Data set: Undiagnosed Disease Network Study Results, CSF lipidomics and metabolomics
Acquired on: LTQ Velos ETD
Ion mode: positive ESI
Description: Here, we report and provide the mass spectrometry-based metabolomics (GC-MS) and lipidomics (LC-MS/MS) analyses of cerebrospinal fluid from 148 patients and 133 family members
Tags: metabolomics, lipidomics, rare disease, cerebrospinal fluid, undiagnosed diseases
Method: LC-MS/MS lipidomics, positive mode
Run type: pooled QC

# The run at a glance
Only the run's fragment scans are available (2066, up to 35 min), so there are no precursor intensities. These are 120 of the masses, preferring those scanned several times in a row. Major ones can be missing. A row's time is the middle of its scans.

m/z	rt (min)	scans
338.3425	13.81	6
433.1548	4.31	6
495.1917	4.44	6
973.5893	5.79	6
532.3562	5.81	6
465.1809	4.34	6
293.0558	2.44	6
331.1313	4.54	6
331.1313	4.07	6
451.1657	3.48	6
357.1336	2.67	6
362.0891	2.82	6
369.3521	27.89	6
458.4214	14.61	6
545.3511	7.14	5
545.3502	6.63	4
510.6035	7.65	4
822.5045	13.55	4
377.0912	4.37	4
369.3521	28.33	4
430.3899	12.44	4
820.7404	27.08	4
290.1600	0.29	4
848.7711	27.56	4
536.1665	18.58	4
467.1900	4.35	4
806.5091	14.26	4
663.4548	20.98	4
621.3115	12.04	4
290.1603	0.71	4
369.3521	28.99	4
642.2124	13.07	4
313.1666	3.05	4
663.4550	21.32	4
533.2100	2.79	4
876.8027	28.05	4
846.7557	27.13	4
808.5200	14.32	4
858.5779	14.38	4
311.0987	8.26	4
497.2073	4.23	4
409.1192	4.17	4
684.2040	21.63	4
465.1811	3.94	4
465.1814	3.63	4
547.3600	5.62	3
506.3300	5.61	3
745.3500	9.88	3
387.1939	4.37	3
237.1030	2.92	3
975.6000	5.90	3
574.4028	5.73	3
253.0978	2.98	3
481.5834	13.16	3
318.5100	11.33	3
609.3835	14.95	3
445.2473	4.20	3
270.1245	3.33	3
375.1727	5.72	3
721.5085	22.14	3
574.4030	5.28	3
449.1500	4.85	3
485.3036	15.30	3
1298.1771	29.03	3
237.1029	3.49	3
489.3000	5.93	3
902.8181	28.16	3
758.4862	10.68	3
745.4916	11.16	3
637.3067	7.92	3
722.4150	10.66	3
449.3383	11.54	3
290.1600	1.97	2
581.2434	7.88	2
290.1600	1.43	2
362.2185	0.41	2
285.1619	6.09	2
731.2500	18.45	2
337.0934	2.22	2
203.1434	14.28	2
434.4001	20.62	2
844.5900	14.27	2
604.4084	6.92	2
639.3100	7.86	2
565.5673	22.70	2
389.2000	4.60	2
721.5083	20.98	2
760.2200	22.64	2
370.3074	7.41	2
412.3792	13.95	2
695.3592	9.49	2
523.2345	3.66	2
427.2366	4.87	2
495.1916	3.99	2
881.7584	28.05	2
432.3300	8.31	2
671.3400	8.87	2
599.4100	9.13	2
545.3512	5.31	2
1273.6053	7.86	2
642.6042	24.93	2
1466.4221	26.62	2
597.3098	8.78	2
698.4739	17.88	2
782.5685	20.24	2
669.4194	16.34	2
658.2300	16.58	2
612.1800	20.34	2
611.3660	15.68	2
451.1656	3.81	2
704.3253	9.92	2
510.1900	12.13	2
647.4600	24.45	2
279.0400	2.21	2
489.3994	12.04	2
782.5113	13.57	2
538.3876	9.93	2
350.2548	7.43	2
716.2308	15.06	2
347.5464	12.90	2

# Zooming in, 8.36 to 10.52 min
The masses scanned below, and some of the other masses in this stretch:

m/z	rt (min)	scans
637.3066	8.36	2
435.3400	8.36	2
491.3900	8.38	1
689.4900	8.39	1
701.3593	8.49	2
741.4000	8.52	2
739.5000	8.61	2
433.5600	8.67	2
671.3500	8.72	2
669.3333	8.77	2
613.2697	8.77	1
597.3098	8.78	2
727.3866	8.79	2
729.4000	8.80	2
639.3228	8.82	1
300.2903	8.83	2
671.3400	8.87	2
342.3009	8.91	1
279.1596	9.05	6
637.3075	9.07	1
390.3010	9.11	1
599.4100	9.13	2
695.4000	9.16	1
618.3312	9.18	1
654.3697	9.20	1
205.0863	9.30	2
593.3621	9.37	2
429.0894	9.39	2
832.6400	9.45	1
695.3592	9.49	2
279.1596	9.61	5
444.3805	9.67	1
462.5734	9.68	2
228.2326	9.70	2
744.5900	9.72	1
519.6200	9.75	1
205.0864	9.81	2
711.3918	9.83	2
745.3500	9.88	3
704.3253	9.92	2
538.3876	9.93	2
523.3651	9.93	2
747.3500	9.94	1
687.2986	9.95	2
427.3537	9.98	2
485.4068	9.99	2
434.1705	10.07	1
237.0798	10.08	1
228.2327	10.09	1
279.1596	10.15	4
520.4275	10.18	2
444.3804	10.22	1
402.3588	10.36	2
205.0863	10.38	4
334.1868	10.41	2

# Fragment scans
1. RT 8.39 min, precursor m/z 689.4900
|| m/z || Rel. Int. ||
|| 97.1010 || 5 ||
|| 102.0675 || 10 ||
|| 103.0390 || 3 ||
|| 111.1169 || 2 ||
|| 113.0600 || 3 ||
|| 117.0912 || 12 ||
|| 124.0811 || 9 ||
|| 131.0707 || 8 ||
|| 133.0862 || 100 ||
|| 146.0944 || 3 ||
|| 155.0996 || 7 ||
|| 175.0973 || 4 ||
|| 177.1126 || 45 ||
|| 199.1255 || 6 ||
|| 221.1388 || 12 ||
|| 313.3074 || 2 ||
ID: By mass alone: 133.0862 C6H13O3+, 131.0707 C6H11O3+, 117.0912 C6H13O2+, 97.1010 C7H13+. Often a marker: 133.0862 (polyethylene glycol unit); isomers are possible.

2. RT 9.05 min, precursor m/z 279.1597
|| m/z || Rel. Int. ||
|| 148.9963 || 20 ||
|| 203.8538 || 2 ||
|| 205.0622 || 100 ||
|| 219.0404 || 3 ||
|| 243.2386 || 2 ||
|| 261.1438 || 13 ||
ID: Composition C16H23O4+; not identified further. This scan alone may not settle the call. Much of the strong signal is not assigned to this ion.

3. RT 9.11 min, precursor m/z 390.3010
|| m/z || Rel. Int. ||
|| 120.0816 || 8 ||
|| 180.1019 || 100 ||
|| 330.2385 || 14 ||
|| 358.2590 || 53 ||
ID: Composition C24H40NO3+; not identified further.
Fragment ions:
- 180.1019 = C10H14NO2+
- 120.0816 = C8H10N+
Possible structures for C24H39NO3 [M+H]+ (probability):
- methyl 3-phenyl-2-(tetradecanoylamino)propanoate, CCCCCCCCCCCCCC(=O)NC(Cc1ccccc1)C(=O)OC, p=17%
- none of these, p=83%

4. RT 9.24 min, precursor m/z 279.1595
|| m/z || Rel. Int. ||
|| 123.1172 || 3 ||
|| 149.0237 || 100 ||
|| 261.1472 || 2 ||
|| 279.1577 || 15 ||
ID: [M+H]+ of C16H22O4; a weak lead is Dibutyl phthalate, CCCCOC(=O)c1ccccc1C(=O)OCCCC or something close to it.
Fragment ions:
- 279.1577 = C16H23O4+ (precursor)
- 149.0237 = C8H5O3+
Possible structures for C16H22O4 [M+H]+ (probability):
- Dibutyl phthalate, CCCCOC(=O)c1ccccc1C(=O)OCCCC, p=34%
- Octyl hydrogen phthalate, CCCCCCCCOC(=O)c1ccccc1C(=O)O, p=7%
- Diisobutyl phthalate, CC(C)COC(=O)c1ccccc1C(=O)OCC(C)C, p=5%
- none of these, p=54%

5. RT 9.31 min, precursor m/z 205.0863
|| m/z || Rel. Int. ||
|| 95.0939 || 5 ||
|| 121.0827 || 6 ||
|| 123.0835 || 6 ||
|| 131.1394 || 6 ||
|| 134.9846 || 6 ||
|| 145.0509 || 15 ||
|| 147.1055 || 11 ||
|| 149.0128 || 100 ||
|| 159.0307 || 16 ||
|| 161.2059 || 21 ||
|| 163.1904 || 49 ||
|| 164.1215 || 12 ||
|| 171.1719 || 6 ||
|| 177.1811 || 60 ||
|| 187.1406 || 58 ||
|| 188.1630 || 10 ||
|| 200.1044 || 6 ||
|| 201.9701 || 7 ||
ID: Best ion formula, uncertain: C12H13O3+. This scan alone may not settle the call. Much of the strong signal is not assigned to this ion.

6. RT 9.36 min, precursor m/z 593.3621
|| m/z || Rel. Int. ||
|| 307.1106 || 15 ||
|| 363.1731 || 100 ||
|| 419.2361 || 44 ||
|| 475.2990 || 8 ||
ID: Tentative formulas, best first: C33H54O7P+ 0.22.

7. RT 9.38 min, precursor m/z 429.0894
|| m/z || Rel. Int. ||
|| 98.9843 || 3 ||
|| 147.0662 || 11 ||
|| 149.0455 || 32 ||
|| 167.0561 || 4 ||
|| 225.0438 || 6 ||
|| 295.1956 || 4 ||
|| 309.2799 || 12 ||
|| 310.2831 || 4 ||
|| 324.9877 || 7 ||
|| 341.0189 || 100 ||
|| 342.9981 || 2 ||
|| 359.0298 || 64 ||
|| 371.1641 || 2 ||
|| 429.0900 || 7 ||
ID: Likely siloxane background ion.

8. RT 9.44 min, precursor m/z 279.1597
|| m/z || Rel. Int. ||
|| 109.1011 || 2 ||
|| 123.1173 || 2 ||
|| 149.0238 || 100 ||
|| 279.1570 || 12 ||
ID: [M+H]+ of C16H22O4; a weak lead is Dibutyl phthalate, CCCCOC(=O)c1ccccc1C(=O)OCCCC or something close to it.
Fragment ions:
- 279.1570 = C16H23O4+ (precursor)
- 149.0238 = C8H5O3+

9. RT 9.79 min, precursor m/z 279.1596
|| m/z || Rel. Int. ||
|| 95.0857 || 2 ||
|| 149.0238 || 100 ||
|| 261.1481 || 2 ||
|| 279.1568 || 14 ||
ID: Ion C16H23O4+, likely [M+H]+ of C16H22O4; structure open.
Fragment ions:
- 279.1568 = C16H23O4+ (precursor)
- 149.0238 = C8H5O3+

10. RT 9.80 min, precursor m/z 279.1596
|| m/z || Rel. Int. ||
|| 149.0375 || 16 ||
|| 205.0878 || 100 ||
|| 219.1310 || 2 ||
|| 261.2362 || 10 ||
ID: Composition C16H23O4+; not identified further. This scan alone may not settle the call.

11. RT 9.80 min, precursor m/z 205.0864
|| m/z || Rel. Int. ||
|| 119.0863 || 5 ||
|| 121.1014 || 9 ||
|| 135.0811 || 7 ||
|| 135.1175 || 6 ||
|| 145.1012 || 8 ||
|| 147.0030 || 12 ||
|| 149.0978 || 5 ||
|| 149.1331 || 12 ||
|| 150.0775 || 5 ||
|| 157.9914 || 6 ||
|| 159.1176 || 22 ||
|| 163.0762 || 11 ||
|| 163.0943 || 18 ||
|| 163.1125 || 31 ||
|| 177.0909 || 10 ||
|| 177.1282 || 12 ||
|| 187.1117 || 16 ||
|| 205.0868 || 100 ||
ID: Best ion formula, uncertain: C12H13O3+. This scan alone may not settle the call.

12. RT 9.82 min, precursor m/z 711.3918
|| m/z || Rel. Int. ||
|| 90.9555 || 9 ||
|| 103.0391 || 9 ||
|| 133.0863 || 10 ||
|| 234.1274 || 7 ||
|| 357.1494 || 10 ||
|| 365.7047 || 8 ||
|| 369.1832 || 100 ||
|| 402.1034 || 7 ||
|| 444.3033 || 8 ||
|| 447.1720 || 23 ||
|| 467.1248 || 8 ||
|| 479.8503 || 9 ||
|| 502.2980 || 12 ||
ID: By mass alone: 133.0863 C6H13O3+, 103.0391 C4H7O3+.

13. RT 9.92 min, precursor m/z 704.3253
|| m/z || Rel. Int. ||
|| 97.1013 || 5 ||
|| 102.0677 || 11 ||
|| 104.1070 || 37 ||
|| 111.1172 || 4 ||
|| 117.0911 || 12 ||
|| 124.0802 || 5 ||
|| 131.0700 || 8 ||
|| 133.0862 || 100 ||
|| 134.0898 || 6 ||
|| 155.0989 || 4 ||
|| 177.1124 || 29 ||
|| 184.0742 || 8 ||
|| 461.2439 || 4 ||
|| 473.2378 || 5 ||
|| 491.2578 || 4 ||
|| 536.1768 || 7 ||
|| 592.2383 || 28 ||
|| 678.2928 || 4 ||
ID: By mass alone: 133.0862 C6H13O3+, 117.0911 C6H13O2+, 104.1070 C5H14NO+, 97.1013 C7H13+. Often a marker: 133.0862 (polyethylene glycol unit), 104.1070 (choline); isomers are possible.

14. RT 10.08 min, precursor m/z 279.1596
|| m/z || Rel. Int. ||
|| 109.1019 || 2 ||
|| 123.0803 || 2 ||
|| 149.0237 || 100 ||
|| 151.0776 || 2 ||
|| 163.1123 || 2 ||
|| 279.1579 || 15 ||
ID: [M+H]+ of C16H22O4; a weak lead is Dibutyl phthalate, CCCCOC(=O)c1ccccc1C(=O)OCCCC or something close to it.
Fragment ions:
- 279.1579 = C16H23O4+ (precursor)
- 149.0237 = C8H5O3+

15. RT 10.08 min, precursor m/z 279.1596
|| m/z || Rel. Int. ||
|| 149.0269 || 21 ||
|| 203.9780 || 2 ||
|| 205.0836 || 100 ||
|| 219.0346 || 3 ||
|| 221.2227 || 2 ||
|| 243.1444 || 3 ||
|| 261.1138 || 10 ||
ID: [M+H]+ of C16H22O4; a weak lead is Dibutyl phthalate, CCCCOC(=O)c1ccccc1C(=O)OCCCC or something close to it. Much of the strong signal is not assigned to this ion.

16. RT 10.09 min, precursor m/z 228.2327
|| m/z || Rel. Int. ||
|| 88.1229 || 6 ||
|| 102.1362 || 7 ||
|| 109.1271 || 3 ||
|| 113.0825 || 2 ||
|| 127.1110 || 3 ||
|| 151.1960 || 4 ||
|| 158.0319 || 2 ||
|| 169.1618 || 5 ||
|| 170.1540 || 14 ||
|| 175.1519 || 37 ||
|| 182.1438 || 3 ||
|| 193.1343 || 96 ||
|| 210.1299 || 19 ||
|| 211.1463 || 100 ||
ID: Best ion formula, uncertain: C14H30NO+. This scan alone may not settle the call.

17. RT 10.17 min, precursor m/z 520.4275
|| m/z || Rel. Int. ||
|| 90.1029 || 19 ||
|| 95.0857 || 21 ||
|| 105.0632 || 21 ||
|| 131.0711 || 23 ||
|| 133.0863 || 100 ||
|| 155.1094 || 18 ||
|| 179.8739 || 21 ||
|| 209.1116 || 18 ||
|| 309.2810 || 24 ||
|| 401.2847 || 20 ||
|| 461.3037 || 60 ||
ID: By mass alone: 133.0863 C6H13O3+, 131.0711 C6H11O3+, 95.0857 C7H11+, 90.1029 C3H12N3+. Often a marker: 133.0863 (polyethylene glycol unit); isomers are possible.

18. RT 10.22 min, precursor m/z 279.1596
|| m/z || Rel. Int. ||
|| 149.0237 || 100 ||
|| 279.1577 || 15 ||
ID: Ion C16H23O4+, likely [M+H]+ of C16H22O4; structure open. Class: Benzene and substituted derivatives.
Fragment ions:
- 279.1577 = C16H23O4+ (precursor)
- 149.0237 = C8H5O3+
Possible structures for C16H22O4 [M+H]+ (probability):
- Dibutyl phthalate, CCCCOC(=O)c1ccccc1C(=O)OCCCC, p=27%
- Diisobutyl phthalate, CC(C)COC(=O)c1ccccc1C(=O)OCC(C)C, p=5%
- Octyl hydrogen phthalate, CCCCCCCCOC(=O)c1ccccc1C(=O)O, p=5%
- none of these, p=63%

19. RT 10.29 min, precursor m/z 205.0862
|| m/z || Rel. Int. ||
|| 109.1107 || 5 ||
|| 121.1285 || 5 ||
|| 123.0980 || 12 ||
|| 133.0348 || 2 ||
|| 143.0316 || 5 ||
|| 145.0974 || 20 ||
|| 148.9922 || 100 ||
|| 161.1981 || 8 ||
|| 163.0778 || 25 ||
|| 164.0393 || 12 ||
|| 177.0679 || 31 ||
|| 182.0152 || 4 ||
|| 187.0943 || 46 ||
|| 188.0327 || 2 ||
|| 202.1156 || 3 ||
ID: Best ion formula, uncertain: C12H13O3+. This scan alone may not settle the call. Much of the strong signal is not assigned to this ion.

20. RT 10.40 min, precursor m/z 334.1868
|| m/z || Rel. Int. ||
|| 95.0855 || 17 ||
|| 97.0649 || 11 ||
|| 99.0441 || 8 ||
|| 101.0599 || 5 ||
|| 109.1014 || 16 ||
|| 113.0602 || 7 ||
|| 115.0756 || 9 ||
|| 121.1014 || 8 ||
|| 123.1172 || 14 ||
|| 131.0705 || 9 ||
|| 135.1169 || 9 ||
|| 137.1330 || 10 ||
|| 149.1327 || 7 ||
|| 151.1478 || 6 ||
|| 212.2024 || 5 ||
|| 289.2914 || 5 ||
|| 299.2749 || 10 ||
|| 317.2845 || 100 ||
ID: Best ion formula, uncertain: C15H28NO7+. This spectrum alone may not be enough to confirm it.

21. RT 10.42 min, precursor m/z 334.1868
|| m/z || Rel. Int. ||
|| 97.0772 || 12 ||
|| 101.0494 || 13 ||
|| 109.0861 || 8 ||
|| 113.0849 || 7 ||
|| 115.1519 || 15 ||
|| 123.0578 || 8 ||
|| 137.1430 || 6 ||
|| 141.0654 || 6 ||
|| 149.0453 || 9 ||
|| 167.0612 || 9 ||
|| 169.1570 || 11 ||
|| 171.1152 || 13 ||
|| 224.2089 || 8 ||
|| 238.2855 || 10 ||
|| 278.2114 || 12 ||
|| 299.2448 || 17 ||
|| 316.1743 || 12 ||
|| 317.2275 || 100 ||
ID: By mass alone: 149.0453 C5H9O5+.

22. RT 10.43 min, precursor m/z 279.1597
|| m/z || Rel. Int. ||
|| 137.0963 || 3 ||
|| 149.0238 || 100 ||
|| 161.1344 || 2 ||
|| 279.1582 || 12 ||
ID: [M+H]+ of C16H22O4; a weak lead is Dibutyl phthalate, CCCCOC(=O)c1ccccc1C(=O)OCCCC or something close to it.
Fragment ions:
- 279.1582 = C16H23O4+ (precursor)
- 149.0238 = C8H5O3+
Possible structures for C16H22O4 [M+H]+ (probability):
- Dibutyl phthalate, CCCCOC(=O)c1ccccc1C(=O)OCCCC, p=33%
- Diisobutyl phthalate, CC(C)COC(=O)c1ccccc1C(=O)OCC(C)C, p=6%
- Octyl hydrogen phthalate, CCCCCCCCOC(=O)c1ccccc1C(=O)O, p=6%
- none of these, p=55%

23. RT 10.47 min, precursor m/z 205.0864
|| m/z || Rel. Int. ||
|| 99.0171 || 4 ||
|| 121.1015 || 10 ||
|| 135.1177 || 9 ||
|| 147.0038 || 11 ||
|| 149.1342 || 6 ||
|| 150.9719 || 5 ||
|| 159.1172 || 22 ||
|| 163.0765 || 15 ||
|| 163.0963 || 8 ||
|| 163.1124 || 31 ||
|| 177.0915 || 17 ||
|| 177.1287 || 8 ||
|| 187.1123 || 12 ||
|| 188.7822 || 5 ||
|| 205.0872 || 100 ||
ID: Best ion formula, uncertain: C12H13O3+. This scan alone may not settle the call.

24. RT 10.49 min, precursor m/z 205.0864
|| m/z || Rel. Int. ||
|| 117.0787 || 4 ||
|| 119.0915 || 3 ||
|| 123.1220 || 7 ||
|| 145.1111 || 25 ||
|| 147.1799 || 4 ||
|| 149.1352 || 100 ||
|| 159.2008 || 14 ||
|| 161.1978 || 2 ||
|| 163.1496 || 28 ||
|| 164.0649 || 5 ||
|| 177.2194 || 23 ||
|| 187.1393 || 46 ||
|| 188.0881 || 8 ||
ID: Best ion formula, uncertain: C12H13O3+. This scan alone may not settle the call. Much of the strong signal is not assigned to this ion.

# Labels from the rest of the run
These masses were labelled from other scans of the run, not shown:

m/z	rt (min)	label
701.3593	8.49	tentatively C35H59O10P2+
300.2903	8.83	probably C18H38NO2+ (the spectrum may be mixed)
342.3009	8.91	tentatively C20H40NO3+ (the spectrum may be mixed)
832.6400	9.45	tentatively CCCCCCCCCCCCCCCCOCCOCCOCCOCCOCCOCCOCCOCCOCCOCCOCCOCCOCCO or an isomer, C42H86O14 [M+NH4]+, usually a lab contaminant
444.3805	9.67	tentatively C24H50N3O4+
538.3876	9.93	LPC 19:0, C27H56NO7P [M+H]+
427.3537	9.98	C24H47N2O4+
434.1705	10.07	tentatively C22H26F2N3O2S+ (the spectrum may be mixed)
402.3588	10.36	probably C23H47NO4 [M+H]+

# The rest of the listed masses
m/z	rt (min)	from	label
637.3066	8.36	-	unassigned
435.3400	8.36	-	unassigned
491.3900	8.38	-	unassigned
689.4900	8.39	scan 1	unassigned
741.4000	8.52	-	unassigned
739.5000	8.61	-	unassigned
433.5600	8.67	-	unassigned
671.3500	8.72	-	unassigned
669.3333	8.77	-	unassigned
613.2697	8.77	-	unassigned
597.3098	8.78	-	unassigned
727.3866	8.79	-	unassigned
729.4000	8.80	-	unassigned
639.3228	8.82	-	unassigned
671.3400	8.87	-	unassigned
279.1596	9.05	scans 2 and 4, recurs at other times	tentatively Dibutyl phthalate or an isomer, C16H22O4 [M+H]+, usually a lab contaminant (perhaps background, or a peak's tail)
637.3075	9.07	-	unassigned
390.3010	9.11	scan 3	C24H40NO3+
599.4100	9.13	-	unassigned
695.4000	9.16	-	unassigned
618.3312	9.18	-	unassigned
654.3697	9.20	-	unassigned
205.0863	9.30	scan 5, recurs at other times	tentatively C12H13O3+ (the spectrum may be mixed) (perhaps background, or a peak's tail)
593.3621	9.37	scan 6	unassigned
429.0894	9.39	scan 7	probably a siloxane background ion
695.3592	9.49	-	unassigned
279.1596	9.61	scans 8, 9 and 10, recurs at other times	tentatively Dibutyl phthalate or an isomer, C16H22O4 [M+H]+, usually a lab contaminant (perhaps background, or a peak's tail)
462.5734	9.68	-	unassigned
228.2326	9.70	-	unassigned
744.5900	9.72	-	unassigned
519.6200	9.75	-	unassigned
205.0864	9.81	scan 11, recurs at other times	tentatively C12H13O3+ (perhaps background, or a peak's tail)
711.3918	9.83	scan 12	unassigned
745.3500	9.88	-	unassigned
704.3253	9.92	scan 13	unassigned
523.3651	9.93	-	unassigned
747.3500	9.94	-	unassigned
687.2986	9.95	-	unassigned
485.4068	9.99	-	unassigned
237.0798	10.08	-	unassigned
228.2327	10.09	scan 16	tentatively C14H30NO+
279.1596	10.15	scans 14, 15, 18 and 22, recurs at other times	tentatively Dibutyl phthalate or an isomer, C16H22O4 [M+H]+, usually a lab contaminant (perhaps background, or a peak's tail)
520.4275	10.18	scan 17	unassigned
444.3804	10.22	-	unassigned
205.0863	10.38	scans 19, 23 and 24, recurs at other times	tentatively C12H13O3+ (the spectrum may be mixed) (perhaps background, or a peak's tail)
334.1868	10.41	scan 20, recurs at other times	tentatively C15H28NO7+ (perhaps background, or a peak's tail)